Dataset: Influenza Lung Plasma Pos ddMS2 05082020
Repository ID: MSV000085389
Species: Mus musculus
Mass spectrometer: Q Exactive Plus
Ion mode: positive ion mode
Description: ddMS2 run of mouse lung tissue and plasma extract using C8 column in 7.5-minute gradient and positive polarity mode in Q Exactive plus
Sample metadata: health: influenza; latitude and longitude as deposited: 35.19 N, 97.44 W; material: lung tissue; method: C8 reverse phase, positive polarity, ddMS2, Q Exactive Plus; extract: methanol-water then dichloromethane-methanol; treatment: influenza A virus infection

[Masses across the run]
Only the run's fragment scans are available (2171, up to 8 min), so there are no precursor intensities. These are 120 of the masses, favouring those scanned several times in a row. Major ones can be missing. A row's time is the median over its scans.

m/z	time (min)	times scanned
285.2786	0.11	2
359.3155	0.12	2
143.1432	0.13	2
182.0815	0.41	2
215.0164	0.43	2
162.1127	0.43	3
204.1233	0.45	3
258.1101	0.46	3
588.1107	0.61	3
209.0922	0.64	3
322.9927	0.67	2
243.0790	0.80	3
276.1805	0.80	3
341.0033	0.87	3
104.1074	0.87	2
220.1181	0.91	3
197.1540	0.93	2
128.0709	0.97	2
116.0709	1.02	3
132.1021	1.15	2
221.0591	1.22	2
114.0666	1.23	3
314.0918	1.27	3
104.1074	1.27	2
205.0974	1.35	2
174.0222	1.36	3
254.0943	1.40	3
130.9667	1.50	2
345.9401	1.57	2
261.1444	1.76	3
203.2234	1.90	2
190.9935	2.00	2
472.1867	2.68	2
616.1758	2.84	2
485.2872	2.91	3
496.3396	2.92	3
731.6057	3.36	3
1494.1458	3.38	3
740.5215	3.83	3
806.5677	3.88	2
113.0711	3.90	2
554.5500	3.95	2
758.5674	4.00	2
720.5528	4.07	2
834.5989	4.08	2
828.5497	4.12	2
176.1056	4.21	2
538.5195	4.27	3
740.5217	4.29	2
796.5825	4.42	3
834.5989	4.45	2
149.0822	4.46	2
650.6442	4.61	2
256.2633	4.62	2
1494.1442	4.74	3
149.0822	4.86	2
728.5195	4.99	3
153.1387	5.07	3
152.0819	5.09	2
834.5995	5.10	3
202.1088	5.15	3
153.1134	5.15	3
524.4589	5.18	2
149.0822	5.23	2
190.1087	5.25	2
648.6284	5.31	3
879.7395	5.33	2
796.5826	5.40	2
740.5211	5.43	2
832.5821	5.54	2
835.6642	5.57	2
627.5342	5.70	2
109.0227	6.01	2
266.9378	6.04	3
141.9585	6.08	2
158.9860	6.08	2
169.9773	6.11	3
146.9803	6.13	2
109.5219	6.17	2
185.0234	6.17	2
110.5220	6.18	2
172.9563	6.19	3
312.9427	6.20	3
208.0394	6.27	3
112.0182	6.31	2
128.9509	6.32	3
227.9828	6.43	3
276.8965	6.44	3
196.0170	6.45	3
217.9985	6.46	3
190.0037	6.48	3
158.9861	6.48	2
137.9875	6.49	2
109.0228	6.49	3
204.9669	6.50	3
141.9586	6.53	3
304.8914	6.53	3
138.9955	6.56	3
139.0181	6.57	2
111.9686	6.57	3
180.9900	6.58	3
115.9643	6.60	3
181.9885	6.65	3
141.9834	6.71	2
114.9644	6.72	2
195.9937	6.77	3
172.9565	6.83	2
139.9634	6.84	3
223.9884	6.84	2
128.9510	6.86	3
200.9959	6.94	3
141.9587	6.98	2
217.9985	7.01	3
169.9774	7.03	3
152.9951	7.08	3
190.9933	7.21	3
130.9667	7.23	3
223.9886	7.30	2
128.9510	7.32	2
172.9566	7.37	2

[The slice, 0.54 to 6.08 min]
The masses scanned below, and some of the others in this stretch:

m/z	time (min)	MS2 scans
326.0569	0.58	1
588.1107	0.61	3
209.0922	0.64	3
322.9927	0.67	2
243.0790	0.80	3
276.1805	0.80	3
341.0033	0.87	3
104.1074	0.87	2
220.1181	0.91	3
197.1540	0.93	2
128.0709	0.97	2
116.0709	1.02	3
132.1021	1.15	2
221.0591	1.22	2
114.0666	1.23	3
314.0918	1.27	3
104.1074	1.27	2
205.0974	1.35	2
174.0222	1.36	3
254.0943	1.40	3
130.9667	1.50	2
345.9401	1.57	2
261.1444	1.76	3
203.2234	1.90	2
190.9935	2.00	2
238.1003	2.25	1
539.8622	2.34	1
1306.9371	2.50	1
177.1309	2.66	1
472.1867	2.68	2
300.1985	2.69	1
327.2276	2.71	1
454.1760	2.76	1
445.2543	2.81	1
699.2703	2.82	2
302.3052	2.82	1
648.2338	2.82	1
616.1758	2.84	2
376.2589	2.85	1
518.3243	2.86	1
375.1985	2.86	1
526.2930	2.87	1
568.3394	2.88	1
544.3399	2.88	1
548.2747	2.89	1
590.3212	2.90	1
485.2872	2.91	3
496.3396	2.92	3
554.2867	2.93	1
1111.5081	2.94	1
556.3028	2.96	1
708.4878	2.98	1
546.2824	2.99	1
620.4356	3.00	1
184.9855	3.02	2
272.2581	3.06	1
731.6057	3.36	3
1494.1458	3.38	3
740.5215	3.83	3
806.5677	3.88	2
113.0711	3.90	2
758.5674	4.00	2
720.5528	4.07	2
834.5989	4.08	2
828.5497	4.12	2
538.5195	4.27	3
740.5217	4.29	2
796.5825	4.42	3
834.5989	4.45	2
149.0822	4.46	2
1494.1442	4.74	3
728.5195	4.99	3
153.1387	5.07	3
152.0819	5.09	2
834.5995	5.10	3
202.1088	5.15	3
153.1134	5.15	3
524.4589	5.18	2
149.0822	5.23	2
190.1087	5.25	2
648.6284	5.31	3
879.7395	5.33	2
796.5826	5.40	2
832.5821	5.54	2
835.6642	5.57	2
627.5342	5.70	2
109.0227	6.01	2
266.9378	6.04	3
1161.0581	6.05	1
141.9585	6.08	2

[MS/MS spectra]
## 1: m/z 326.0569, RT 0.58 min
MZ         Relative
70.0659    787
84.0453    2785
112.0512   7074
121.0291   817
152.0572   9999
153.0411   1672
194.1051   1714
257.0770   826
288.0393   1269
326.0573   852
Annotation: Fragments with one fitting formula: 112.0512 C4H6N3O+, 84.0453 C4H6NO+, 70.0659 C4H8N+.

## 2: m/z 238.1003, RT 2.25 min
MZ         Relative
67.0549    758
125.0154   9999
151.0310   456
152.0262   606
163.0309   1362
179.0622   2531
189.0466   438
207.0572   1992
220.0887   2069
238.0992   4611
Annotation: Ion formula probably C13H17ClNO+. This scan alone may not settle the call. (p = 0.63).
Fragment ions: 67.0549: C5H7+ | 125.0154: C7H6Cl+ | 151.0310: C9H8Cl+ | 152.0262: C8H7ClN+ | 163.0309: C10H8Cl+ | 179.0622: C11H12Cl+ | 238.0992: precursor

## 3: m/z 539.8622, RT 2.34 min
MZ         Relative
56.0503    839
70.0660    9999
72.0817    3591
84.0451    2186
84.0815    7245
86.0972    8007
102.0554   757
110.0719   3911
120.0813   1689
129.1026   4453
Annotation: Fragments with one fitting formula: 120.0813 C8H10N+, 110.0719 C5H8N3+, 102.0554 C4H8NO2+, 86.0972 C5H12N+, 84.0815 C5H10N+, 84.0451 C4H6NO+, 72.0817 C4H10N+, 70.0660 C4H8N+, 56.0503 C3H6N+.

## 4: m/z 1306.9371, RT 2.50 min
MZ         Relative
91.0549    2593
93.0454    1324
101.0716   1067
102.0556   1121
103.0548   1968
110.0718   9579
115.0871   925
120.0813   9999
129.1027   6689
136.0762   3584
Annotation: Fragments with one fitting formula: 120.0813 C8H10N+, 115.0871 C5H11N2O+, 110.0718 C5H8N3+, 103.0548 C8H7+, 102.0556 C4H8NO2+, 101.0716 C4H9N2O+, 93.0454 C5H5N2+, 91.0549 C7H7+.

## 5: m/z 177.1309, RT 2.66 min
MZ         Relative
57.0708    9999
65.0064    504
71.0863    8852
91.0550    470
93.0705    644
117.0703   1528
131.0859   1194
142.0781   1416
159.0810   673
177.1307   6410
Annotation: Likely formula C9H20OS ([M+H]+, ion C9H21OS+). (p = 0.90).
Fragment ions: 57.0708: C4H9+ | 65.0064: CH5OS+ | 71.0863: C5H11+ | 177.1307: precursor

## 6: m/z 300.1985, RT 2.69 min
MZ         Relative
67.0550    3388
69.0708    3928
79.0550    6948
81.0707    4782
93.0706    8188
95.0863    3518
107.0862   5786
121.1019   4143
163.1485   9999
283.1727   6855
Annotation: Losses from the precursor: NH3 to 283.1727. Fragments with one fitting formula: 163.1485 C12H19+, 121.1019 C9H13+, 107.0862 C8H11+, 95.0863 C7H11+, 93.0706 C7H9+, 81.0707 C6H9+, 79.0550 C6H7+, 69.0708 C5H9+, 67.0550 C5H7+. Tentative formulas, best first: C16H30NO2S+ 0.38.

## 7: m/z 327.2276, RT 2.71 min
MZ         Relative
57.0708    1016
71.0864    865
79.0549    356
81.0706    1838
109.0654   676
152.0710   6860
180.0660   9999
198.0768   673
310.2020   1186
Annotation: Likely formula C17H27NO4 ([M+NH4]+, ion C17H31N2O4+). (p = 0.85).
Fragment ions: 57.0708: C4H9+ | 71.0864: C5H11+ | 81.0706: C6H9+ | 109.0654: C7H9O+ | 152.0710: C8H10NO2+ | 198.0768: C9H12NO4+ | 310.2020: C17H28NO4+

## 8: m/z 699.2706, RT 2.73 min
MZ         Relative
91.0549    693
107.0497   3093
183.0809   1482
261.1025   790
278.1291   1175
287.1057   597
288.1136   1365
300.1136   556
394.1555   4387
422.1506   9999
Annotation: Fragments with one fitting formula: 107.0497 C7H7O+, 91.0549 C7H7+.

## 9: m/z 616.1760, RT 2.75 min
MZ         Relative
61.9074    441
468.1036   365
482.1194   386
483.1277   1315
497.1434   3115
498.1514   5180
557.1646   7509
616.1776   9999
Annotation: Tentative formulas, best first: C28H30N3O13+ 0.09.

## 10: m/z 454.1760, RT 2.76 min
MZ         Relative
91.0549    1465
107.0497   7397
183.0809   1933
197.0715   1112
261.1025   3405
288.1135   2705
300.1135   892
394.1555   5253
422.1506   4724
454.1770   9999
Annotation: Likely formula C27H23N3O4 ([M+H]+, ion C27H24N3O4+). (p = 0.82).
Ranked candidates for C27H23N3O4 [M+H]+: COC1(Cc2ccc(O)cc2)N=C2C(Cc3ccccc3)=NC(c3ccc(O)cc3)=CN2C1=O (in silico), p=20% | other, p=80%
Fragment ions: 91.0549: C7H7+ | 107.0497: C7H7O+ | 183.0809: C13H11O+ | 197.0715: C12H9N2O+ | 261.1025: C17H13N2O+ | 288.1135: C18H14N3O+ | 300.1135: C19H14N3O+ | 394.1555: C25H20N3O2+ | 422.1506: C26H20N3O3+ | 454.1770: precursor

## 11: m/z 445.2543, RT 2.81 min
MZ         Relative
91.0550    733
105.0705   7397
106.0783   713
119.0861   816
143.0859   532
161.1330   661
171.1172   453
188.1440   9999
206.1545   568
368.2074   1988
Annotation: Fragments with one fitting formula: 161.1330 C12H17+, 143.0859 C11H11+, 119.0861 C9H11+, 105.0705 C8H9+, 91.0550 C7H7+. Tentative formulas, best first: C21H37N2O8+ 0.42.

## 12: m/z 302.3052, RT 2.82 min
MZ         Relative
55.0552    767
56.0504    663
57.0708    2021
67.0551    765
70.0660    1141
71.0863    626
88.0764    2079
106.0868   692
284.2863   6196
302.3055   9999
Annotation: Composition C18H40NO2+; not identified further. (p = 0.91).
Ranked candidates: 2,2'-(Tetradecylimino)diethanol, CCCCCCCCCCCCCCN(CCO)CCO as [M+H]+, p=11% | stearic acid, CCCCCCCCCCCCCCCCCC(=O)O as [M+NH4]+, p=6% | other, p=83%
Fragment ions: 55.0552: C4H7+ | 56.0504: C3H6N+ | 57.0708: C4H9+ | 67.0551: C5H7+ | 70.0660: C4H8N+ | 71.0863: C5H11+ | 88.0764: C4H10NO+ | 106.0868: C4H12NO2+ | 302.3055: precursor

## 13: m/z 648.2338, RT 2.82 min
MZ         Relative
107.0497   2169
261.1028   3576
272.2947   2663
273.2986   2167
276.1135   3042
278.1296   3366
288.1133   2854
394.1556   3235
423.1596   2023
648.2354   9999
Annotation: Fragments with one fitting formula: 107.0497 C7H7O+.

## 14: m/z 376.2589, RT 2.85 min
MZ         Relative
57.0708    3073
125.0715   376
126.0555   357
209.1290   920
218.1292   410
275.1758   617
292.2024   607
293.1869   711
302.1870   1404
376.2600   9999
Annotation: Likely CC(C)(C)C(=O)Nc1cc(NC(=O)C(C)(C)C)cc(NC(=O)C(C)(C)C)c1 (C21H33N3O3, [M+H]+). (p = 0.75). Likely class: Benzene and substituted derivatives.
Ranked candidates for C21H33N3O3 [M+H]+: CC(C)(C)C(=O)Nc1cc(NC(=O)C(C)(C)C)cc(NC(=O)C(C)(C)C)c1, p=75% | other, p=25%
Fragment ions: 57.0708: C4H9+ | 125.0715: C6H9N2O+ | 126.0555: C6H8NO2+ | 209.1290: C11H17N2O2+ | 218.1292: C12H16N3O+ | 275.1758: C16H23N2O2+ | 292.2024: C16H26N3O2+ | 293.1869: C16H25N2O3+ | 302.1870: C17H24N3O2+ | 376.2600: precursor

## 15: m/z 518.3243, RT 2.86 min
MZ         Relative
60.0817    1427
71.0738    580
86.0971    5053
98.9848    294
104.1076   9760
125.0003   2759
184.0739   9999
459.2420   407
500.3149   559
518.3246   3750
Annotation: Ion formula probably C24H50NNaO7P+. This ion alone may not settle the call. (p = 0.83).
Fragment ions: 60.0817: C3H10N+ | 86.0971: C5H12N+ | 104.1076: C5H14NO+ | 500.3149: C24H48NNaO6P+ | 518.3246: precursor

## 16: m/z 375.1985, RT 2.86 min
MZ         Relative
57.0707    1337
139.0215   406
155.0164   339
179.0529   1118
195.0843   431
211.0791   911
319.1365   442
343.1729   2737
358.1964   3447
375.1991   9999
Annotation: Reads as iron adduct ion (FeC18H38NOCl+). (p = 0.62)

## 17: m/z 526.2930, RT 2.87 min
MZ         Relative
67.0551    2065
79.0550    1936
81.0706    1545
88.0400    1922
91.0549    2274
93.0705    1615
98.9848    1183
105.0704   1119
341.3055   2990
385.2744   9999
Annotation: Level 3: LPE 22:6 | C27H44NO7P | [M+H]+.
Fragment ions: 67.0551: C5H7+ | 79.0550: C6H7+ | 81.0706: C6H9+ | 88.0400: C3H6NO2+ | 91.0549: C7H7+ | 93.0705: C7H9+ | 98.9848: H4O4P+ | 105.0704: C8H9+ | 341.3055: C21H41O3+

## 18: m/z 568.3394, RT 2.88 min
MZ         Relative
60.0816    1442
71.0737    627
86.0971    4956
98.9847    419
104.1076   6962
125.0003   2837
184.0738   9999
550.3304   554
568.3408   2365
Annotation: Level 3: LPC 22:6 | C30H50NO7P | [M+H]+. Double-bond position and branching are not determined.
Fragment ions: 60.0816: C3H10N+ | 86.0971: C5H12N+ | 98.9847: H4O4P+ | 104.1076: C5H14NO+ | 125.0003: C2H6O4P+ | 184.0738: C5H15NO4P+ | 550.3304: C30H49NO6P+ | 568.3408: precursor

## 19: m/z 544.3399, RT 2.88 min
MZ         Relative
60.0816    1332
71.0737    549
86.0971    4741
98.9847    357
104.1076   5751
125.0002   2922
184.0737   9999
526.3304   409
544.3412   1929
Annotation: Ion formula probably C26H52NNaO7P+. This ion alone may not settle the call. (p = 0.88).
Fragment ions: 60.0816: C3H10N+ | 86.0971: C5H12N+ | 104.1076: C5H14NO+ | 526.3304: C26H50NNaO6P+ | 544.3412: precursor

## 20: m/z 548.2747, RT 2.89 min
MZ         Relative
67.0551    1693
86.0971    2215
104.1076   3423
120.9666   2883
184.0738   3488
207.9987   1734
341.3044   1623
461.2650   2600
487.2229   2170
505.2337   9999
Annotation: Elutes with scan 17, and together they fit one molecule, C27H44NO7P, as [M+H]+ there and [M+Na]+ here. From this scan alone: Fragments with one fitting formula: 104.1076 C5H14NO+, 86.0971 C5H12N+, 67.0551 C5H7+.

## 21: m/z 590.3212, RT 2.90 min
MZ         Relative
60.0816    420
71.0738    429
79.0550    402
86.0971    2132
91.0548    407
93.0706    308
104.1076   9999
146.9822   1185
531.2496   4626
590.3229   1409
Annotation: Comes out with scan 18, and the two masses fit one molecule, C30H50NO7P, as [M+H]+ there and [M+Na]+ here. A weak lead: LPC 22:6, C30H50NO7P, [M+Na]+. (p = 0.70).
Fragment ions: 60.0816: C3H10N+ | 79.0550: C6H7+ | 86.0971: C5H12N+ | 91.0548: C7H7+ | 104.1076: C5H14NO+ | 146.9822: C2H5NaO4P+ | 531.2496: C27H41NaO7P+ | 590.3229: precursor

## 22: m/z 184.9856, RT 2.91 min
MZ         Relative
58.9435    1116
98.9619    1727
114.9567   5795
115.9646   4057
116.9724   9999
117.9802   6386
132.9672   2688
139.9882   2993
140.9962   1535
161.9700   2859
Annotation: Reads as inorganic or metal-containing ion. (p = 0.80)

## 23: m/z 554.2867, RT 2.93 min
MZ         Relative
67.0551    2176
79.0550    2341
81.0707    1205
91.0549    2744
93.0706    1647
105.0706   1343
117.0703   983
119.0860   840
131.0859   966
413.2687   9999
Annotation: Ion formula probably C28H45NO8P+. This ion alone may not settle the call. (p = 0.74).
Fragment ions: 67.0551: C5H7+ | 79.0550: C6H7+ | 81.0707: C6H9+ | 91.0549: C7H7+ | 93.0706: C7H9+ | 105.0706: C8H9+ | 117.0703: C9H9+ | 119.0860: C9H11+ | 131.0859: C10H11+

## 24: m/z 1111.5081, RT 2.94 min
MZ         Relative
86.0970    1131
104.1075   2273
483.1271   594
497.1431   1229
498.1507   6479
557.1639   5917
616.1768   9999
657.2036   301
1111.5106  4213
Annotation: Fragments with one fitting formula: 104.1075 C5H14NO+, 86.0970 C5H12N+.

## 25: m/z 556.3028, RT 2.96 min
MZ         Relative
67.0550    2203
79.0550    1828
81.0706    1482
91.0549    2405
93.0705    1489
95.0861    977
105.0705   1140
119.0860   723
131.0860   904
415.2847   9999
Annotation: Composition C28H47NO8P+; not identified further. (p = 0.91).
Fragment ions: 67.0550: C5H7+ | 79.0550: C6H7+ | 81.0706: C6H9+ | 91.0549: C7H7+ | 93.0705: C7H9+ | 95.0861: C7H11+ | 105.0705: C8H9+ | 119.0860: C9H11+ | 131.0860: C10H11+

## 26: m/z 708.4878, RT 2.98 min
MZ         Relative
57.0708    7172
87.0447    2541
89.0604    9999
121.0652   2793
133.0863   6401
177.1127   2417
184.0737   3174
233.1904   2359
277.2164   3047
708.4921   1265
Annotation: Fragments with one fitting formula: 89.0604 C4H9O2+, 87.0447 C4H7O2+, 57.0708 C4H9+.

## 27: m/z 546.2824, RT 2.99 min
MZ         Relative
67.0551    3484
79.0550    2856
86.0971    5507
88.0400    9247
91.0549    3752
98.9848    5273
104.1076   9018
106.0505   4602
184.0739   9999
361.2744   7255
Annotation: Likely the lipid LPS 20:4 (C26H44NO9P, [M+H]+). (p = 0.87).
Fragment ions: 67.0551: C5H7+ | 79.0550: C6H7+ | 86.0971: C5H12N+ | 88.0400: C3H6NO2+ | 91.0549: C7H7+ | 98.9848: H4O4P+ | 104.1076: C5H14NO+ | 106.0505: C3H8NO3+ | 184.0739: C5H15NO4P+ | 361.2744: C23H37O3+

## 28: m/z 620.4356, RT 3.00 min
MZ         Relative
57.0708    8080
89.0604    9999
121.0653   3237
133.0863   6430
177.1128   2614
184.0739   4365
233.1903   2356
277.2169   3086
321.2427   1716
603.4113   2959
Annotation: Losses from the precursor: NH3 to 603.4113. Tentative formulas, best first: C32H62NO10+ 0.84. Assuming C32H62NO10+: assigned ions: 603.4113 C32H59O10+, 277.2169 C18H29O2+, 233.1903 C16H25O+, 177.1128 C8H17O4+, 133.0863 C6H13O3+, 121.0653 C8H9O+, 89.0604 C4H9O2+, 57.0708 C4H9+.

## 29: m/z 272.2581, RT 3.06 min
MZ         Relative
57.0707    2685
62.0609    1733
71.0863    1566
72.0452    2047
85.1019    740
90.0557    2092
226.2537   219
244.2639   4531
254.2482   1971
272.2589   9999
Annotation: Likely formula C16H33NO2 ([M+H]+, ion C16H34NO2+). (p = 0.88).
Fragment ions: 57.0707: C4H9+ | 62.0609: C2H8NO+ | 71.0863: C5H11+ | 72.0452: C3H6NO+ | 85.1019: C6H13+ | 90.0557: C3H8NO2+ | 226.2537: C15H32N+ | 244.2639: C15H34NO+ | 254.2482: C16H32NO+ | 272.2589: precursor

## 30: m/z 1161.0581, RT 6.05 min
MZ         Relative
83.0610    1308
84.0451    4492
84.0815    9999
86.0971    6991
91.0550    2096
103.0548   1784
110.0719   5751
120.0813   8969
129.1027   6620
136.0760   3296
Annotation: Fragments with one fitting formula: 120.0813 C8H10N+, 110.0719 C5H8N3+, 103.0548 C8H7+, 91.0550 C7H7+, 86.0971 C5H12N+, 84.0815 C5H10N+, 84.0451 C4H6NO+, 83.0610 C4H7N2+.

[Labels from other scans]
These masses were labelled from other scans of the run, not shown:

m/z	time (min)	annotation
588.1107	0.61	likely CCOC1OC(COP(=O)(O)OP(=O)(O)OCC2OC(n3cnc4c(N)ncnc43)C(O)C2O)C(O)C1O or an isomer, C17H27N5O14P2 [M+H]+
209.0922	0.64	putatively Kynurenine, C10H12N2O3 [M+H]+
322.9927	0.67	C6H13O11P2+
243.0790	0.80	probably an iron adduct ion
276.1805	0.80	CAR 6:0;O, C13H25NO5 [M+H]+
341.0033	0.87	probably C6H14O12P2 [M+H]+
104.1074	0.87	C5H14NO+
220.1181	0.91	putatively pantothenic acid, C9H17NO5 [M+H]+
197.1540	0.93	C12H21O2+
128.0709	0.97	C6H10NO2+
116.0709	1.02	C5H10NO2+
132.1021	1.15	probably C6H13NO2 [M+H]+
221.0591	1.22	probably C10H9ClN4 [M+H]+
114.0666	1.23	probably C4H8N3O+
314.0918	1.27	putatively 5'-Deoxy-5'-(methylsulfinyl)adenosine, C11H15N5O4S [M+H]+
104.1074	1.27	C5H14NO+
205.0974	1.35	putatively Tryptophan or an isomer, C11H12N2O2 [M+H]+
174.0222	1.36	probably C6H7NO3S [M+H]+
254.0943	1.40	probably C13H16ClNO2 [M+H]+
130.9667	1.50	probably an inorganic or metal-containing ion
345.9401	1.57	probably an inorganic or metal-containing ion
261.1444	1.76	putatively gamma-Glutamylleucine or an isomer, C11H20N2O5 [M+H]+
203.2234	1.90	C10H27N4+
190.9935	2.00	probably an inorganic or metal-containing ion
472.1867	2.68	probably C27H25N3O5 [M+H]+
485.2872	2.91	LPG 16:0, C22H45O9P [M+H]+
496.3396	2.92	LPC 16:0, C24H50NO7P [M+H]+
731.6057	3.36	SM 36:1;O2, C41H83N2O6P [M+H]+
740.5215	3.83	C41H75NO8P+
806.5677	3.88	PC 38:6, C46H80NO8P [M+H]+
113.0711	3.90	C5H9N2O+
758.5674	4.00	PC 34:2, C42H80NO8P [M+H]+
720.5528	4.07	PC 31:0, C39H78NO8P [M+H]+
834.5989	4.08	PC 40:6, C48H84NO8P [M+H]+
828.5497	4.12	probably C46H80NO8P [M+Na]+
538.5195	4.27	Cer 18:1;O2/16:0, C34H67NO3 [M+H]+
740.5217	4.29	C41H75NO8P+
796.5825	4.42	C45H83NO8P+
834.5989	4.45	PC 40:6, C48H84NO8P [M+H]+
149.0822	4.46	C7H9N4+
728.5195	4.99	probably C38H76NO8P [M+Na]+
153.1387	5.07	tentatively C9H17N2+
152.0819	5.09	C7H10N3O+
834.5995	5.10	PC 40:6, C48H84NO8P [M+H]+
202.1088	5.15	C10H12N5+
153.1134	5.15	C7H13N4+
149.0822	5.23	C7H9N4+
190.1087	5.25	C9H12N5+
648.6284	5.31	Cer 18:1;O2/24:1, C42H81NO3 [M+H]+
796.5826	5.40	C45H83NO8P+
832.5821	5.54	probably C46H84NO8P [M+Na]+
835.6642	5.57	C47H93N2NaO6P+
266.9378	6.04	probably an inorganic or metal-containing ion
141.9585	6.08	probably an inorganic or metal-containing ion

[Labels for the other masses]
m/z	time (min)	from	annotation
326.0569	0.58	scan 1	unknown
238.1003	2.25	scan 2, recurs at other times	tentatively C13H17ClNO+ (perhaps background, or a peak's tail)
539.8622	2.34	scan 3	unknown
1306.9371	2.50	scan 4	unknown
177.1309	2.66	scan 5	probably C9H20OS [M+H]+
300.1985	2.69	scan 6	unknown
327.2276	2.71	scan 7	probably C17H27NO4 [M+NH4]+
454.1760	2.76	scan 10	probably C27H23N3O4 [M+H]+
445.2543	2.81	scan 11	unknown
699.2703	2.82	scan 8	unknown
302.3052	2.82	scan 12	C18H40NO2+
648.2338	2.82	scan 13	unknown
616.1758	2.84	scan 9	unknown
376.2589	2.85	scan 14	likely CC(C)(C)C(=O)Nc1cc(NC(=O)C(C)(C)C)cc(NC(=O)C(C)(C)C)c1, C21H33N3O3 [M+H]+, usually a lab contaminant
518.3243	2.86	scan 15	tentatively C24H50NNaO7P+
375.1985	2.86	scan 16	probably an iron adduct ion
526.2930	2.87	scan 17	LPE 22:6, C27H44NO7P [M+H]+
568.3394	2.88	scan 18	LPC 22:6, C30H50NO7P [M+H]+
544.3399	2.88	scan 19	tentatively C26H52NNaO7P+
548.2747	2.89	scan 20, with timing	probably [M+Na]+ of the molecule that gives 526.2930 (LPE 22:6)
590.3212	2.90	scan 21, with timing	probably [M+Na]+ of the molecule that gives 568.3394 (LPC 22:6)
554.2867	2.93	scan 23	tentatively C28H45NO8P+
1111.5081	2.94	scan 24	unknown
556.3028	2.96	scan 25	C28H47NO8P+
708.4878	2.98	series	likely a PEG-type polymer or detergent, in a series with steps of C2H4O
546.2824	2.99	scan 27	likely LPS 20:4, C26H44NO9P [M+H]+
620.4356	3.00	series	likely a PEG-type polymer or detergent, in a series with steps of C2H4O
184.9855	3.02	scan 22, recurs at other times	probably an inorganic or metal-containing ion (perhaps background, or a peak's tail)
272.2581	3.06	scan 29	probably C16H33NO2 [M+H]+
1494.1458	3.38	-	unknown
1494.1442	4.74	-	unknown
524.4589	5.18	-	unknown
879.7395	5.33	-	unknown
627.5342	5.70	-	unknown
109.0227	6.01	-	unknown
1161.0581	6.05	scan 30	unknown

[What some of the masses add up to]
- At 2.87 min, 2 masses probably come from one molecule, LPE 22:6 (C27H44NO7P): 526.2930 [M+H]+ and 548.2747 [M+Na]+.
- At 2.88 min, 2 masses probably come from one molecule, LPC 22:6 (C30H50NO7P): 568.3394 [M+H]+ and 590.3212 [M+Na]+.